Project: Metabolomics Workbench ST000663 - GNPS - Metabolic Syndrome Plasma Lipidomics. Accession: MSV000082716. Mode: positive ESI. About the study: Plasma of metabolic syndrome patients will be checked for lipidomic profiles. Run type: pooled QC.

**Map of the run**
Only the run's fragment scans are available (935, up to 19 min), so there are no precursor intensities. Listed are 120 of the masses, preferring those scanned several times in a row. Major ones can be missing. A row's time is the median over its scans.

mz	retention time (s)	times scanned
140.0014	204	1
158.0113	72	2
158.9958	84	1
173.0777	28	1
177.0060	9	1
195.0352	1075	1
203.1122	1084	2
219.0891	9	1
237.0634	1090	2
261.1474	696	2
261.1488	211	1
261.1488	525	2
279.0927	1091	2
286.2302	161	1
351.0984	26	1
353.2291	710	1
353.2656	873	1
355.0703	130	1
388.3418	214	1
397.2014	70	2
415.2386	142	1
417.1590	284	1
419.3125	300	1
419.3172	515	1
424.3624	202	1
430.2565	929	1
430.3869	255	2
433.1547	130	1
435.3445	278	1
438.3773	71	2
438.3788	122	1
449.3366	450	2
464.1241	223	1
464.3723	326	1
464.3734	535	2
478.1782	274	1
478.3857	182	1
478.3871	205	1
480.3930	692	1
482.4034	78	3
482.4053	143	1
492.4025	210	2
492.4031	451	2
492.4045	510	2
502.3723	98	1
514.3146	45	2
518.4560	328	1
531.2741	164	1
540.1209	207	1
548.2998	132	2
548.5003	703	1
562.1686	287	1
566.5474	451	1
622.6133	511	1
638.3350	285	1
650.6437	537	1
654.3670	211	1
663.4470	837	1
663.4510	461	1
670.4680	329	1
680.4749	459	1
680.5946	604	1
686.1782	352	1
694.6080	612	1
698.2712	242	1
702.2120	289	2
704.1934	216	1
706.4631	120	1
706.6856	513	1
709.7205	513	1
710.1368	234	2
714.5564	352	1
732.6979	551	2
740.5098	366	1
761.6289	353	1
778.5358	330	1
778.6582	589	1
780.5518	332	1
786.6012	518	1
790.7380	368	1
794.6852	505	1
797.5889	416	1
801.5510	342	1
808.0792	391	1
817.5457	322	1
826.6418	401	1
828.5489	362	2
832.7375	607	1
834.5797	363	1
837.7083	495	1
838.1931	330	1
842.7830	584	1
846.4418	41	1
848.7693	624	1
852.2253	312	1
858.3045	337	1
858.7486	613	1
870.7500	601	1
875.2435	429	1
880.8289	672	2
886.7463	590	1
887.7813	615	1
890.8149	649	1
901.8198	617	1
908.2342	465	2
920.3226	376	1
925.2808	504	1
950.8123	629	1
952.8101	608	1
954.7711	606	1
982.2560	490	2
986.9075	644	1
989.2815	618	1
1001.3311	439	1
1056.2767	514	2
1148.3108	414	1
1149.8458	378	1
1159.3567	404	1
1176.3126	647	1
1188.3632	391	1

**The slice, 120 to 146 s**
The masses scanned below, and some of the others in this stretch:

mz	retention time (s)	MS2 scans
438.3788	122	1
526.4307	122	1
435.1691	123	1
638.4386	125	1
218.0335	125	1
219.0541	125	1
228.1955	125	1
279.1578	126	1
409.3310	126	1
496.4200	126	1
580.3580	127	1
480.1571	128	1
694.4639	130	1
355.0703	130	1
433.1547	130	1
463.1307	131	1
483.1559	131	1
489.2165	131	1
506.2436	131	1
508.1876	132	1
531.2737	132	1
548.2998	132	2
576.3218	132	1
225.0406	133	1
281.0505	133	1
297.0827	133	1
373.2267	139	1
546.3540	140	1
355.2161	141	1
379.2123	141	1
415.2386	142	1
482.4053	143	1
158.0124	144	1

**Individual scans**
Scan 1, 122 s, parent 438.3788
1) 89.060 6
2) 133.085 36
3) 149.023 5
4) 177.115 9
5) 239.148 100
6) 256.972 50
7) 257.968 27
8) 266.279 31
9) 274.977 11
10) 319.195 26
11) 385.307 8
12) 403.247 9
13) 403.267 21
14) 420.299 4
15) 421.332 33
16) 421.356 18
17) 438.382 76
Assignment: Composition C23H52NO6+; not identified further. This scan alone may not settle the call.

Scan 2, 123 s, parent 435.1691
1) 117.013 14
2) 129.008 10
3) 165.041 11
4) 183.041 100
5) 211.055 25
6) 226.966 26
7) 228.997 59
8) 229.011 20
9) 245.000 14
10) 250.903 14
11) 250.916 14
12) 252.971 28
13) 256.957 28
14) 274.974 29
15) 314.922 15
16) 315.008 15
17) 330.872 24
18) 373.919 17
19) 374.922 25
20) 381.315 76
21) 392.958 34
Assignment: Tentative composition C19H33O7P2+. This scan alone may not settle the call.

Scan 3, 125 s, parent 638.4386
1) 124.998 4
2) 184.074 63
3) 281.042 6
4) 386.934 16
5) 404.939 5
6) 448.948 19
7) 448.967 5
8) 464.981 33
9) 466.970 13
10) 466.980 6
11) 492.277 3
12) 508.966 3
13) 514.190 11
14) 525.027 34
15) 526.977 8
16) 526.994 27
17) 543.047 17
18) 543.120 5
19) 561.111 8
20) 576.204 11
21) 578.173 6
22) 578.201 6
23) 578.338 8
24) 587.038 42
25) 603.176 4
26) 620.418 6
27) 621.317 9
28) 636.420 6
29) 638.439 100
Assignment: A weak lead: PS O-26:0, C32H64NO9P, [M+H]+.

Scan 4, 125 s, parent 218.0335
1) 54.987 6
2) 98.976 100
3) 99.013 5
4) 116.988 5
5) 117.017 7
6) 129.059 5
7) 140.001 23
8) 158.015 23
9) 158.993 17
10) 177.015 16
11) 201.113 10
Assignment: Probably not a sample metabolite as such: calcium adduct ion, CaC6H12NO5+.

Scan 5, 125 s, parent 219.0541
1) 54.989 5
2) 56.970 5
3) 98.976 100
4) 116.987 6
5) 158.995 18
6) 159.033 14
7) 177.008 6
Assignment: Reads as metal adduct ion.

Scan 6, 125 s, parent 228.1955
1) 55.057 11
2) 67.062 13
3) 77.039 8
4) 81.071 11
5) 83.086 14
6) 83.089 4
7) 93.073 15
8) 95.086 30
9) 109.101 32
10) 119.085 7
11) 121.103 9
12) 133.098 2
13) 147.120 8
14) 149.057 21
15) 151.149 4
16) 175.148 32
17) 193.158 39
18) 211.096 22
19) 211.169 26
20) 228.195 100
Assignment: Composition C13H26NO2+; not identified further.
Fragment ions:
- 77.039 C6H5+
- 81.071 C6H9+
- 83.086 C6H11+
- 95.086 C7H11+
- 109.101 C8H13+
- 119.085 C9H11+
- 175.148 C13H19+
- 193.158 C13H21O+
- 211.169 C13H23O2+
- 228.195 precursor

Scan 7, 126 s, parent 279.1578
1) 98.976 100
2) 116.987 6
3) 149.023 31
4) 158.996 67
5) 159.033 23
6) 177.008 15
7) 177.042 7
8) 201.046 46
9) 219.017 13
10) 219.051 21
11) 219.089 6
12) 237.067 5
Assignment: Probably not a sample metabolite as such: calcium adduct ion, CaC10H27N2O4+.

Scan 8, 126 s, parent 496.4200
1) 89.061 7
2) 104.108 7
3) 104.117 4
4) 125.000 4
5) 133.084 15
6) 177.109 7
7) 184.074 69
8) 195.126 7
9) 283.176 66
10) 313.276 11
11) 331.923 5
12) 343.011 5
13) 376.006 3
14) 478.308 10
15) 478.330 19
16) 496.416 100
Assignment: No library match. No formula scored well. By mass alone: 104.117 C4H14N3+, 104.108 C5H14NO+, 89.061 C4H9O2+.

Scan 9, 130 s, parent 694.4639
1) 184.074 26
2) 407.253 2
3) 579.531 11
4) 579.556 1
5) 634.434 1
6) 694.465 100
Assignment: Tentative composition C35H69NO10P+.
Fragment ions:
- 184.074 C5H15NO4P+
- 407.253 C20H40O6P+
- 694.465 precursor

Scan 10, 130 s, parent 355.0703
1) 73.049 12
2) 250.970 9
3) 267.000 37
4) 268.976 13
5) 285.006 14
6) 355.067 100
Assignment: Reads as siloxane background ion.

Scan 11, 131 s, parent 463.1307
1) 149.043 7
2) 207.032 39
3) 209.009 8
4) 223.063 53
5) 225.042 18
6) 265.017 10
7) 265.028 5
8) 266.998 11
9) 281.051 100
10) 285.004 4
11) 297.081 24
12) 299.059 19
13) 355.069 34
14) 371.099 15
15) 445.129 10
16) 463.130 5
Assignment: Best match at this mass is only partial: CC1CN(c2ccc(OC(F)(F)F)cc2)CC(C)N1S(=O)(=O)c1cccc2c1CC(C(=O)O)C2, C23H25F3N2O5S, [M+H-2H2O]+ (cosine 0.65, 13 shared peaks). No formula scored well.

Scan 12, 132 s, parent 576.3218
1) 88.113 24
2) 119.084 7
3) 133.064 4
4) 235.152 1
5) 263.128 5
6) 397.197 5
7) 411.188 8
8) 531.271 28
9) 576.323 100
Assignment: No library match. Ranked ion formulas (unconfirmed): C26H52NNaO9P+ 0.32. By mass alone: 88.113 C5H14N+.

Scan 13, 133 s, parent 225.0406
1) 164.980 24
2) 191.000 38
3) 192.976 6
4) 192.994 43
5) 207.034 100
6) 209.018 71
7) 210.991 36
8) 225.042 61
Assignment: Reads as siloxane background ion. This scan alone may not settle the call.

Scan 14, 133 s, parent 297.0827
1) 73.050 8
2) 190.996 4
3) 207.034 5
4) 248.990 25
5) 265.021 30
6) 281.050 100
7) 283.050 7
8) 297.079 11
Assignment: Reads as siloxane background ion.

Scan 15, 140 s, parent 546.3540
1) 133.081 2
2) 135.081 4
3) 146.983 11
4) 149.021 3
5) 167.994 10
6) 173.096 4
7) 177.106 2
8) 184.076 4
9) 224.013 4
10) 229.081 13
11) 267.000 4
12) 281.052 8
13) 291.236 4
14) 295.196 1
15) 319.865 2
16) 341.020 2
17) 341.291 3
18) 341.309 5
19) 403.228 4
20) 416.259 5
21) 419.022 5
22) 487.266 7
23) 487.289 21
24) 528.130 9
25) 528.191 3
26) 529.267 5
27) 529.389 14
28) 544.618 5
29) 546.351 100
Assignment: Composition C26H54NNaO7P+; not identified further. This scan alone may not settle the call.

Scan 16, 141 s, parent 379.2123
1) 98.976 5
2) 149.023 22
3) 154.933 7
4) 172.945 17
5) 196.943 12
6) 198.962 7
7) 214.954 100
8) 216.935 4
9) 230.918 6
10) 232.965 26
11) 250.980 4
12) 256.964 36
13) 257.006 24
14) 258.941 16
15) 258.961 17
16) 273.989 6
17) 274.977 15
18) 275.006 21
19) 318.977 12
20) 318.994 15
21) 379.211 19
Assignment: Tentative composition C21H31O6+. This scan alone may not settle the call. Some main peaks are unassigned, so the spectrum may be mixed.

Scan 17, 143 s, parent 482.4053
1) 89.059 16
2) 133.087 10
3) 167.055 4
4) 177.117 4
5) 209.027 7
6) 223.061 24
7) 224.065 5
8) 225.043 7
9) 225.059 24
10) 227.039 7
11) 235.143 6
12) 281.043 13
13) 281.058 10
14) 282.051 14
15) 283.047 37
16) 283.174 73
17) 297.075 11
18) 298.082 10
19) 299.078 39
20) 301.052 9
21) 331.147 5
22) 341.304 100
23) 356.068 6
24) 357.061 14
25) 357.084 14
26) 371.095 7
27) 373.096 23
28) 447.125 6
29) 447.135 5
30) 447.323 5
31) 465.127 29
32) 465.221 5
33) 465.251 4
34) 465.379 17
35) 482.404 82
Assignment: Composition C25H56NO7+; not identified further. This scan alone may not settle the call. Some main peaks are unassigned, so the spectrum may be mixed.

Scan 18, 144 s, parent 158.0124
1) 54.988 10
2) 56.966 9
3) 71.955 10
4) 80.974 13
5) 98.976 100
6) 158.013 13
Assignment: Reads as inorganic or metal-containing ion.

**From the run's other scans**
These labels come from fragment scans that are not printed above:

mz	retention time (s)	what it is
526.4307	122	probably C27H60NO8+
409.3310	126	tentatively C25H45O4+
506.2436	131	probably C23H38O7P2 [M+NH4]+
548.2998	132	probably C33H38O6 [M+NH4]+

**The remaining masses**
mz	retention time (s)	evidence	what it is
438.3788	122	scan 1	probably C23H52NO6+
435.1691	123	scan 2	tentatively C19H33O7P2+
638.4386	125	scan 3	tentatively PS O-26:0, C32H64NO9P [M+H]+
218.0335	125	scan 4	probably a calcium adduct ion
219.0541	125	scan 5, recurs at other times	probably a metal adduct ion (perhaps background, or a peak's tail)
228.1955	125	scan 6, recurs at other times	C13H26NO2+ (perhaps background, or a peak's tail)
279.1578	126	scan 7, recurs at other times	probably a calcium adduct ion (perhaps background, or a peak's tail)
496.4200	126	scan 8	unlabelled
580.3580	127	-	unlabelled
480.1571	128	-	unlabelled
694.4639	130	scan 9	tentatively C35H69NO10P+
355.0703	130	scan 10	probably a siloxane background ion
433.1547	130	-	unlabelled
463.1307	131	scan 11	unlabelled
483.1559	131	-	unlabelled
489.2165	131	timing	probably [M+H]+ of the molecule that gives 506.2436 (C23H38O7P2)
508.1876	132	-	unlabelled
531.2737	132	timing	probably [M+H]+ of the molecule that gives 548.2998 (C33H38O6)
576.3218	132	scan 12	unlabelled
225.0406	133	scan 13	probably a siloxane background ion
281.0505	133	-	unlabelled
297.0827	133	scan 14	probably a siloxane background ion
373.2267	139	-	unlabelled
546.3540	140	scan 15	probably C26H54NNaO7P+
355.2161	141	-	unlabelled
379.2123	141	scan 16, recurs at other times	tentatively C21H31O6+ (the spectrum may be mixed) (perhaps background, or a peak's tail)
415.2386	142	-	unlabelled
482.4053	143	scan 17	probably C25H56NO7+ (the spectrum may be mixed)
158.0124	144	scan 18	probably an inorganic or metal-containing ion

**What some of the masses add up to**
- At 131 s, 2 masses probably come from one molecule, C23H38O7P2: 506.2436 [M+NH4]+ and 489.2165 [M+H]+.
- At 132 s, 2 masses probably come from one molecule, C33H38O6: 548.2998 [M+NH4]+ and 531.2737 [M+H]+.